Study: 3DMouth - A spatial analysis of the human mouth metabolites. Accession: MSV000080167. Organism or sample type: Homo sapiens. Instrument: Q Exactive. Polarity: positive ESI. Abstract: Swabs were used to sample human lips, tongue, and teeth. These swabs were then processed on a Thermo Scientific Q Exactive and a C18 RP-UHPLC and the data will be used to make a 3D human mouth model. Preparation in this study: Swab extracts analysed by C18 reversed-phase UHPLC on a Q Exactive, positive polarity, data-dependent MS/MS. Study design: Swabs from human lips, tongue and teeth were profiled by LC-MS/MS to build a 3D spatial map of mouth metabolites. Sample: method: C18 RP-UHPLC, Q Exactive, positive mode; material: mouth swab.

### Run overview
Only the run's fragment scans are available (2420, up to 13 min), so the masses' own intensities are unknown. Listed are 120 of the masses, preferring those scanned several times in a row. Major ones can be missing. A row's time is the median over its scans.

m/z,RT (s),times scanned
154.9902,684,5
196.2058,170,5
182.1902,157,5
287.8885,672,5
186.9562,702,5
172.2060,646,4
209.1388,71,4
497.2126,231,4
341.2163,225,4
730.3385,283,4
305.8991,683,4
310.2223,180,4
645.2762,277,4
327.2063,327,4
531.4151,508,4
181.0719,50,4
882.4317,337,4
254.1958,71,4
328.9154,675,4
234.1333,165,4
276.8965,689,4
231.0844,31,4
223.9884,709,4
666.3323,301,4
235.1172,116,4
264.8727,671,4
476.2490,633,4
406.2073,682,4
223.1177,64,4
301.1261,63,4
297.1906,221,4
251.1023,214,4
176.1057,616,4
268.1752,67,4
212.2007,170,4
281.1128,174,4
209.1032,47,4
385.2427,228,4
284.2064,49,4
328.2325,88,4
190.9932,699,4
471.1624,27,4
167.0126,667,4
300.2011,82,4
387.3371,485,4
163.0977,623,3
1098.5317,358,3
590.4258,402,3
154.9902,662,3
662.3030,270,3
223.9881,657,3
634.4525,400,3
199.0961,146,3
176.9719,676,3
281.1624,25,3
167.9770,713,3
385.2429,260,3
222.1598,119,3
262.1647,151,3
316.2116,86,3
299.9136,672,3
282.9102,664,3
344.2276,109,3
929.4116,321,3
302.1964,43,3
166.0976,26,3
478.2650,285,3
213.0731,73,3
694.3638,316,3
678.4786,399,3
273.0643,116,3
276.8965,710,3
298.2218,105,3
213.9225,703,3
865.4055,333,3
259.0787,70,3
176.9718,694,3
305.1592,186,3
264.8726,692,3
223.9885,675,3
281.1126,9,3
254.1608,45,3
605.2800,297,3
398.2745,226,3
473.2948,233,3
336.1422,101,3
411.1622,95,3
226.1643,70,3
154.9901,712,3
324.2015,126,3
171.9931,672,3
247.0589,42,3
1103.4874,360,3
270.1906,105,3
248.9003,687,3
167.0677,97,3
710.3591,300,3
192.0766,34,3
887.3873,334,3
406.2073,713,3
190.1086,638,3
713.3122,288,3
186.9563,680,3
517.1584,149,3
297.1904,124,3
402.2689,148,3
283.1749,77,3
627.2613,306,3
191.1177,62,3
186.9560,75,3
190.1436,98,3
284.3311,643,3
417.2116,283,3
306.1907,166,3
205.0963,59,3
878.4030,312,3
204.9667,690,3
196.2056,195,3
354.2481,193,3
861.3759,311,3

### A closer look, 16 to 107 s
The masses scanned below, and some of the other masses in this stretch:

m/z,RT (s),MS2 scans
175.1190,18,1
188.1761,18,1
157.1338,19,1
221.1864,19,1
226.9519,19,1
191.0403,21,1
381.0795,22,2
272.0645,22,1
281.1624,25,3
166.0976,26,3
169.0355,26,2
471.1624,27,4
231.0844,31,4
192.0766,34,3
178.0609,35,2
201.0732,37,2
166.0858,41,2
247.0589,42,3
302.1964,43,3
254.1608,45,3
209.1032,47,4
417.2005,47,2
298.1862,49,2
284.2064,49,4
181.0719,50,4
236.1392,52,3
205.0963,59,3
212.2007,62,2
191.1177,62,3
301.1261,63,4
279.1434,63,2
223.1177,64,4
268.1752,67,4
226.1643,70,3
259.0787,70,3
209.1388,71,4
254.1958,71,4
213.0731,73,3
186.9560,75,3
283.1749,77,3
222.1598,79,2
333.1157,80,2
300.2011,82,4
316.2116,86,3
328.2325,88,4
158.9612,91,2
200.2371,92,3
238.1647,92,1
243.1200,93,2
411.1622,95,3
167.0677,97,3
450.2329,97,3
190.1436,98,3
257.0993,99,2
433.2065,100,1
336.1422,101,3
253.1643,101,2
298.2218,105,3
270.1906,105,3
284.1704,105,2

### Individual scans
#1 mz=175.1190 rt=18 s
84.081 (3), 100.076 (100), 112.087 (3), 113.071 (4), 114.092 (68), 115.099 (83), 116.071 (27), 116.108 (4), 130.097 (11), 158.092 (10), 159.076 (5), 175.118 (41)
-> Tentatively Arginine, NC(N)=NCCCC(N)C(=O)O (C6H14N4O2, [M+H]+).

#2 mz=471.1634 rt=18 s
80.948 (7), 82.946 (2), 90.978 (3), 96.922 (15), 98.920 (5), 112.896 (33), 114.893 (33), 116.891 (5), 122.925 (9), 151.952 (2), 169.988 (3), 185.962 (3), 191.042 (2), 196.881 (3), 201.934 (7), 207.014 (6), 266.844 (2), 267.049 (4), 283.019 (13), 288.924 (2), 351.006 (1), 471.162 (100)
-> Ion formula C20H32KO10+; adduct and structure open. This ion alone may not settle the call.

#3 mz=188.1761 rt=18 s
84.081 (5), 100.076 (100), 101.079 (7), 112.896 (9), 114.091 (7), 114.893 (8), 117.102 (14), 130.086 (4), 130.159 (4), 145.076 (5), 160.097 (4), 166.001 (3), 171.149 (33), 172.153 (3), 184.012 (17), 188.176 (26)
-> [M+H]+ of C9H21N3O; a weak lead is N1-Acetylspermidine, CC(=O)NCCCNCCCCN or something close to it. Likely class: Carboximidic acids and derivatives.
Peak assignments: 84.081 C5H10N+; 100.076 C5H10NO+; 114.091 C6H12NO+; 117.102 C5H13N2O+; 171.149 C9H19N2O+; 188.176 C9H22N3O+ (precursor)
Possible structures for C9H21N3O [M+H]+ (probability): N1-Acetylspermidine, CC(=O)NCCCNCCCCN (0.19); other (0.81)

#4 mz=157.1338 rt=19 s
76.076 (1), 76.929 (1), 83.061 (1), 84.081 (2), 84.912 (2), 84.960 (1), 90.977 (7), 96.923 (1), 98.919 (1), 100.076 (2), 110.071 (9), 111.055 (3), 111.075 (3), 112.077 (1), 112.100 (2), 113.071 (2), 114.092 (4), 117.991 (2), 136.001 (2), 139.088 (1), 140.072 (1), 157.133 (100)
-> Ion C8H17N2O+, likely [M+H]+ of C8H16N2O; structure open.
Peak assignments: 76.076 C3H10NO+; 83.061 C4H7N2+; 84.081 C5H10N+; 100.076 C5H10NO+; 113.071 C5H9N2O+; 114.092 C6H12NO+; 157.133 C8H17N2O+ (precursor)

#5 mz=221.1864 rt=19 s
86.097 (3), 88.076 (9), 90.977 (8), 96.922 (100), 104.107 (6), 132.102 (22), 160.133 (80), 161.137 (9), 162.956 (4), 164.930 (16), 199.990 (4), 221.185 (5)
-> Ion C10H25N2O3+, likely [M+H]+ of C10H24N2O3; structure open. Much of the strong signal is not assigned to this ion.

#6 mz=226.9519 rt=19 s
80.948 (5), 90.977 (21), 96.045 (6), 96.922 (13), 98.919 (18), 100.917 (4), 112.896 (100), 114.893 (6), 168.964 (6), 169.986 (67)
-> Likely salt cluster ion.

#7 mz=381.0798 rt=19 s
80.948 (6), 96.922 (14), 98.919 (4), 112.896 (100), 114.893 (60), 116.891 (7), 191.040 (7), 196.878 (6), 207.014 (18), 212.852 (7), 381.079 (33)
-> Likely inorganic or metal-containing ion.

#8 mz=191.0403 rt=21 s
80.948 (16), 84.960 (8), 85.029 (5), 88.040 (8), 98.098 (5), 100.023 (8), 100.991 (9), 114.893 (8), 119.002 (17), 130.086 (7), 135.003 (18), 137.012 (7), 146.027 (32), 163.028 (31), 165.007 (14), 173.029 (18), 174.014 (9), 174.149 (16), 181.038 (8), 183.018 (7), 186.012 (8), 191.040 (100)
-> Likely calcium adduct ion: CaC6H15O2S+.

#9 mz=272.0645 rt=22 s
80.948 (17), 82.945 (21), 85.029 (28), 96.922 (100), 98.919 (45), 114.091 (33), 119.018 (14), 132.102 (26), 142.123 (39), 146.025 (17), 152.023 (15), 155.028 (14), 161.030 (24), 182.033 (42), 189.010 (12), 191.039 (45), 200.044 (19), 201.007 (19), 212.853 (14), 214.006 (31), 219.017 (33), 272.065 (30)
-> Tentative composition C11H11N3NaO4+. This ion alone may not settle the call. Much of the strong signal is not assigned to this ion.

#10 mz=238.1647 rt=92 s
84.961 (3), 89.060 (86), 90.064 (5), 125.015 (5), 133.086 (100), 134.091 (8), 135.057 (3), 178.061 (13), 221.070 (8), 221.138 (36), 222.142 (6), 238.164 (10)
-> Tentatively 15-Crown-5, C1COCCOCCOCCOCCO1 (C10H20O5, [M+NH4]+). Likely class: Organooxygen compounds.
Peak assignments: 89.060 C4H9O2+; 221.138 C10H21O5+; 238.164 C10H24NO5+ (precursor)
Possible structures (probability): 15-Crown-5, C1COCCOCCOCCOCCO1 as [M+NH4]+ (0.59); 2-[2-[2-[2-(2-aminoethoxy)ethoxy]ethoxy]ethoxy]ethanol, NCCOCCOCCOCCOCCO as [M+H]+ (0.05); other (0.36)

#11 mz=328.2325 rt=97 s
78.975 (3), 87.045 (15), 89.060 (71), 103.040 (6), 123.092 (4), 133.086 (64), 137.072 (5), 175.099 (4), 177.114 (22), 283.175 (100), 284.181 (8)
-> Tentatively CCOCCOCCOCCOCCOCCOCCO (C14H30O7, [M+NH4]+). Likely class: Organooxygen compounds.
Peak assignments: 87.045 C4H7O2+; 89.060 C4H9O2+; 103.040 C4H7O3+; 177.114 C8H17O4+; 283.175 C12H27O7+
Possible structures for C14H30O7 [M+NH4]+ (probability): CCOCCOCCOCCOCCOCCOCCO (0.61); other (0.39)

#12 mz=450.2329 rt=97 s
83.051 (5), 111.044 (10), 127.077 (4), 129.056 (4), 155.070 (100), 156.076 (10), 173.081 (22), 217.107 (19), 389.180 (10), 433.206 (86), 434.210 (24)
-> Likely 1,4,7,14,17,20-hexaoxacyclohexacosane-8,13,21,26-tetrone, O=C1CCCCC(=O)OCCOCCOC(=O)CCCCC(=O)OCCOCCO1 (C20H32O10, [M+NH4]+). Likely class: Carboxylic acids and derivatives.
Peak assignments: 83.051 C5H7O+; 111.044 C6H7O2+; 129.056 C6H9O3+; 217.107 C10H17O5+; 389.180 C18H29O9+; 433.206 C20H33O10+
Possible structures for C20H32O10 [M+NH4]+ (probability): 1,4,7,14,17,20-hexaoxacyclohexacosane-8,13,21,26-tetrone, O=C1CCCCC(=O)OCCOCCOC(=O)CCCCC(=O)OCCOCCO1 (0.74); other (0.26)

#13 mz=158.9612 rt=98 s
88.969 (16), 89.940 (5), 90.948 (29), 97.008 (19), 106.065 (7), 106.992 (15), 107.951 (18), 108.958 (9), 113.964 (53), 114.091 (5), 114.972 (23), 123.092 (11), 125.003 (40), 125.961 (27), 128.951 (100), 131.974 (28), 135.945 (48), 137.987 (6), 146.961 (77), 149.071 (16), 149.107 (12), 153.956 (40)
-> Likely inorganic or metal-containing ion.

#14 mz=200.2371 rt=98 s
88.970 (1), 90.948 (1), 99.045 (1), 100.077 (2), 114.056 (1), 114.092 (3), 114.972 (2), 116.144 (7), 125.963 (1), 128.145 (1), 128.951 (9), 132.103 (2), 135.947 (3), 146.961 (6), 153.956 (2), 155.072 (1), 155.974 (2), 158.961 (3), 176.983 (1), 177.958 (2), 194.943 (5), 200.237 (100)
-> Ion formula C13H30N+; adduct and structure open. This scan alone may not settle the call.

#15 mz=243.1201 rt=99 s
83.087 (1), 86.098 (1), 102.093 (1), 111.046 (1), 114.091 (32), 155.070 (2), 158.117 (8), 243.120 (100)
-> Comes out with scan 10, and together they fit one molecule, C10H20O5, as [M+NH4]+ there and [M+Na]+ here. The ion is then C10H20NaO5+.

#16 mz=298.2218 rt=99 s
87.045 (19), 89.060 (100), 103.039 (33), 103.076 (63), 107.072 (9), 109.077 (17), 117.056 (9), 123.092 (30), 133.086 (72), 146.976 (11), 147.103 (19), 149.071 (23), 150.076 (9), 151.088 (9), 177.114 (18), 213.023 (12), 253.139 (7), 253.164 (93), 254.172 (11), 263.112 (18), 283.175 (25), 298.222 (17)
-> Tentative composition C13H32NO6+.
Peak assignments: 87.045 C4H7O2+; 89.060 C4H9O2+; 103.039 C4H7O3+; 103.076 C5H11O2+; 107.072 C4H11O3+; 117.056 C5H9O3+; 147.103 C7H15O3+; 253.164 C11H25O6+; 298.222 C13H32NO6+ (precursor)

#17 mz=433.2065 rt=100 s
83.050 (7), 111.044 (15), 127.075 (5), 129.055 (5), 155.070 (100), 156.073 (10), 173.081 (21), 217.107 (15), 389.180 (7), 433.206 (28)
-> Tentatively 1,4,7,14,17,20-hexaoxacyclohexacosane-8,13,21,26-tetrone, O=C1CCCCC(=O)OCCOCCOC(=O)CCCCC(=O)OCCOCCO1 (C20H32O10, [M+H]+). Likely class: Carboxylic acids and derivatives.
Peak assignments: 83.050 C5H7O+; 111.044 C6H7O2+; 127.075 C7H11O2+; 129.055 C6H9O3+; 217.107 C10H17O5+; 389.180 C18H29O9+; 433.206 C20H33O10+ (precursor)
Possible structures for C20H32O10 [M+H]+ (probability): 1,4,7,14,17,20-hexaoxacyclohexacosane-8,13,21,26-tetrone, O=C1CCCCC(=O)OCCOCCOC(=O)CCCCC(=O)OCCOCCO1 (0.67); other (0.33)

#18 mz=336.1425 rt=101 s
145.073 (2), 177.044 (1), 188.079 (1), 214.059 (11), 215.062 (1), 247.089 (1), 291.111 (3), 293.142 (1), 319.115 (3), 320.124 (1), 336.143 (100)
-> Ion C16H19N5NaO2+, likely [M+Na]+ of C16H19N5O2; structure open.
Peak assignments: 188.079 C8H11N3NaO+; 214.059 C9H9N3NaO2+; 319.115 C16H16N4NaO2+; 336.143 C16H19N5NaO2+ (precursor)

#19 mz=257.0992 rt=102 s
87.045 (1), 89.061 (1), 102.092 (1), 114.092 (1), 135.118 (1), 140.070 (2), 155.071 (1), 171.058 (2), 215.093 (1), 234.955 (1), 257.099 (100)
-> Ion formula C10H18NaO6+; adduct and structure open. This ion alone may not settle the call.

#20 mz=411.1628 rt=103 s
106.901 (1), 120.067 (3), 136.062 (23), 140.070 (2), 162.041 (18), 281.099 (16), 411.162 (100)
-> Ion C16H23N6O7+, likely [M+H]+ of C16H22N6O7; structure open.
Peak assignments: 120.067 C4H10NO3+; 281.099 C10H13N6O4+; 411.162 C16H23N6O7+ (precursor)
Possible structures for C16H22N6O7 [M+H]+ (probability): CCC1OC(n2cnc3c(NC(=O)NC(C(=O)O)C(C)O)ncnc32)C(O)C1O (in silico) (0.13); other (0.87)

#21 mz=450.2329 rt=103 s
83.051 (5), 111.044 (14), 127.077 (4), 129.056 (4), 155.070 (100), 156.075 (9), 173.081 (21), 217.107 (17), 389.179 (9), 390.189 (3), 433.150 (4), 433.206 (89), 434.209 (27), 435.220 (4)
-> Likely 1,4,7,14,17,20-hexaoxacyclohexacosane-8,13,21,26-tetrone, O=C1CCCCC(=O)OCCOCCOC(=O)CCCCC(=O)OCCOCCO1 (C20H32O10, [M+NH4]+). Likely class: Carboxylic acids and derivatives.
Peak assignments: 83.051 C5H7O+; 111.044 C6H7O2+; 217.107 C10H17O5+; 389.179 C18H29O9+; 433.206 C20H33O10+
Possible structures for C20H32O10 [M+NH4]+ (probability): 1,4,7,14,17,20-hexaoxacyclohexacosane-8,13,21,26-tetrone, O=C1CCCCC(=O)OCCOCCOC(=O)CCCCC(=O)OCCOCCO1 (0.74); other (0.26)

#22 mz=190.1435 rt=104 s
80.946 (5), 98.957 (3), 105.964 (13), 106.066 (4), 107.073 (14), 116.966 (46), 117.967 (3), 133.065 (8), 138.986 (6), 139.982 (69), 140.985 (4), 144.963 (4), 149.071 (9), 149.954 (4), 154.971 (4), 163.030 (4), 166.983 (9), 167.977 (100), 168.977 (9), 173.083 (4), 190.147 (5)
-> Tentative composition C9H20NO3+. This spectrum alone may not be enough to confirm it. Much of the strong signal is not assigned to this ion.

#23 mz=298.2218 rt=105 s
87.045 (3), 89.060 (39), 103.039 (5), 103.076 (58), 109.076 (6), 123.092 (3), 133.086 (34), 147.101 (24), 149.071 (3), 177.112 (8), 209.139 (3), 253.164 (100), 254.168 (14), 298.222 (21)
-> Tentative composition C13H32NO6+.
Peak assignments: 89.060 C4H9O2+; 103.039 C4H7O3+; 103.076 C5H11O2+; 147.101 C7H15O3+; 253.164 C11H25O6+; 298.222 C13H32NO6+ (precursor)

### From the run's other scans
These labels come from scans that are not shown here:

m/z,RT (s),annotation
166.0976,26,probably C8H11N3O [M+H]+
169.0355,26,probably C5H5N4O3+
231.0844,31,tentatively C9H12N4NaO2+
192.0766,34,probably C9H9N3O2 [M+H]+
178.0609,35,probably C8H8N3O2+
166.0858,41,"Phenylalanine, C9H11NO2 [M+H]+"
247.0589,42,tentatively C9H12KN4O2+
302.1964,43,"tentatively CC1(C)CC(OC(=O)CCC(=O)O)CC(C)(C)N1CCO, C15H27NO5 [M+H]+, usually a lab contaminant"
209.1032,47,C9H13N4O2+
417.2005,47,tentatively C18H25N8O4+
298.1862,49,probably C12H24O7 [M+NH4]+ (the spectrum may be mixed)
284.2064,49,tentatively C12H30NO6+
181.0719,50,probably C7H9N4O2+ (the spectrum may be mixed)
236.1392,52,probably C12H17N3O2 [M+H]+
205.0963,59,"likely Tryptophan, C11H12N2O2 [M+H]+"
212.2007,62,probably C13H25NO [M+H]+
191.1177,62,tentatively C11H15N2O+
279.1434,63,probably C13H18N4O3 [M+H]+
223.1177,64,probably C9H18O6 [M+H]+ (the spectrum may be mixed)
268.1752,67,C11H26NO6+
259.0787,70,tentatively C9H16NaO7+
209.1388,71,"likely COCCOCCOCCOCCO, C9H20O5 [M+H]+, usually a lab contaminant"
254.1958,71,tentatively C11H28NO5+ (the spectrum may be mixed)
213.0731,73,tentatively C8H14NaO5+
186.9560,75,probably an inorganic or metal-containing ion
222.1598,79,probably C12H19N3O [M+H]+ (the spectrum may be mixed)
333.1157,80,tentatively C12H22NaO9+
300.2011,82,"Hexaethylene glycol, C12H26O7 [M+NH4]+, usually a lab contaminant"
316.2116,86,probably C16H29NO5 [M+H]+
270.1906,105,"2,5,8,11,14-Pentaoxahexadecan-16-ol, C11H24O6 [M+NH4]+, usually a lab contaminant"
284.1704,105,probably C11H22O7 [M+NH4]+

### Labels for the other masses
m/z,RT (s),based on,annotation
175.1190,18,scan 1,"tentatively Arginine, C6H14N4O2 [M+H]+"
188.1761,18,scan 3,"tentatively N1-Acetylspermidine or an isomer, C9H21N3O [M+H]+"
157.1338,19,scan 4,probably C8H16N2O [M+H]+
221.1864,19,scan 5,probably C10H24N2O3 [M+H]+ (the spectrum may be mixed)
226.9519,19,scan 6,probably a salt cluster ion
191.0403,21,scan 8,probably a calcium adduct ion
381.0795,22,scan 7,probably an inorganic or metal-containing ion
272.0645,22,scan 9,tentatively C11H11N3NaO4+ (the spectrum may be mixed)
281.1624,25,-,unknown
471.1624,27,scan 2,probably C20H32KO10+
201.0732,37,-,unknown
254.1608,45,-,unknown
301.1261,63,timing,probably [M+Na]+ of the molecule that gives 279.1434 (C13H18N4O3)
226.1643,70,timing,"probably [M+NH4]+ of the molecule that gives 209.1388 (likely COCCOCCOCCOCCO), usually a lab contaminant"
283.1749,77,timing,"probably [M+H]+ of the molecule that gives 300.2011 (Hexaethylene glycol), usually a lab contaminant"
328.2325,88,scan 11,"tentatively CCOCCOCCOCCOCCOCCOCCO, C14H30O7 [M+NH4]+, usually a lab contaminant"
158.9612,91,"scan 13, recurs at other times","probably an inorganic or metal-containing ion (perhaps background, or a peak's tail)"
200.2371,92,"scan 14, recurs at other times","probably C13H30N+ (perhaps background, or a peak's tail)"
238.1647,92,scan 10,"tentatively 15-Crown-5, C10H20O5 [M+NH4]+, usually a lab contaminant"
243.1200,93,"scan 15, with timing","probably [M+Na]+ of the molecule that gives 238.1647 (tentatively 15-Crown-5), usually a lab contaminant"
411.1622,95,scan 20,probably C16H22N6O7 [M+H]+
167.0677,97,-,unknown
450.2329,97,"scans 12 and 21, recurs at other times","likely 1,4,7,14,17,20-hexaoxacyclohexacosane-8,13,21,26-tetrone, C20H32O10 [M+NH4]+, usually a lab contaminant (perhaps background, or a peak's tail)"
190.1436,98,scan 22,tentatively C9H20NO3+ (the spectrum may be mixed)
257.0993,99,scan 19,probably C10H18NaO6+
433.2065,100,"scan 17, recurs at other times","tentatively 1,4,7,14,17,20-hexaoxacyclohexacosane-8,13,21,26-tetrone, C20H32O10 [M+H]+, usually a lab contaminant (perhaps background, or a peak's tail)"
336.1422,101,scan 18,probably C16H19N5O2 [M+Na]+
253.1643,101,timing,"probably [M+H]+ of the molecule that gives 270.1906 (2,5,8,11,14-Pentaoxahexadecan-16-ol), usually a lab contaminant"
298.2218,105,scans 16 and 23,"tentatively C13H32NO6+, in a PEG-type series, so probably a contaminant"

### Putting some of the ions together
- At 63 s, 2 masses probably come from one molecule, C13H18N4O3: 279.1434 [M+H]+ and 301.1261 [M+Na]+.
- At 71 s, 2 masses probably come from one molecule, likely COCCOCCOCCOCCO (C9H20O5), usually a lab contaminant: 209.1388 [M+H]+ and 226.1643 [M+NH4]+.
- At 82 s, 2 masses probably come from one molecule, Hexaethylene glycol (C12H26O7), usually a lab contaminant: 300.2011 [M+NH4]+ and 283.1749 [M+H]+.
- At 92 s, 2 masses probably come from one molecule, tentatively 15-Crown-5 (C10H20O5), usually a lab contaminant: 238.1647 [M+NH4]+ and 243.1200 [M+Na]+.
- At 105 s, 2 masses probably come from one molecule, 2,5,8,11,14-Pentaoxahexadecan-16-ol (C11H24O6), usually a lab contaminant: 270.1906 [M+NH4]+ and 253.1643 [M+H]+.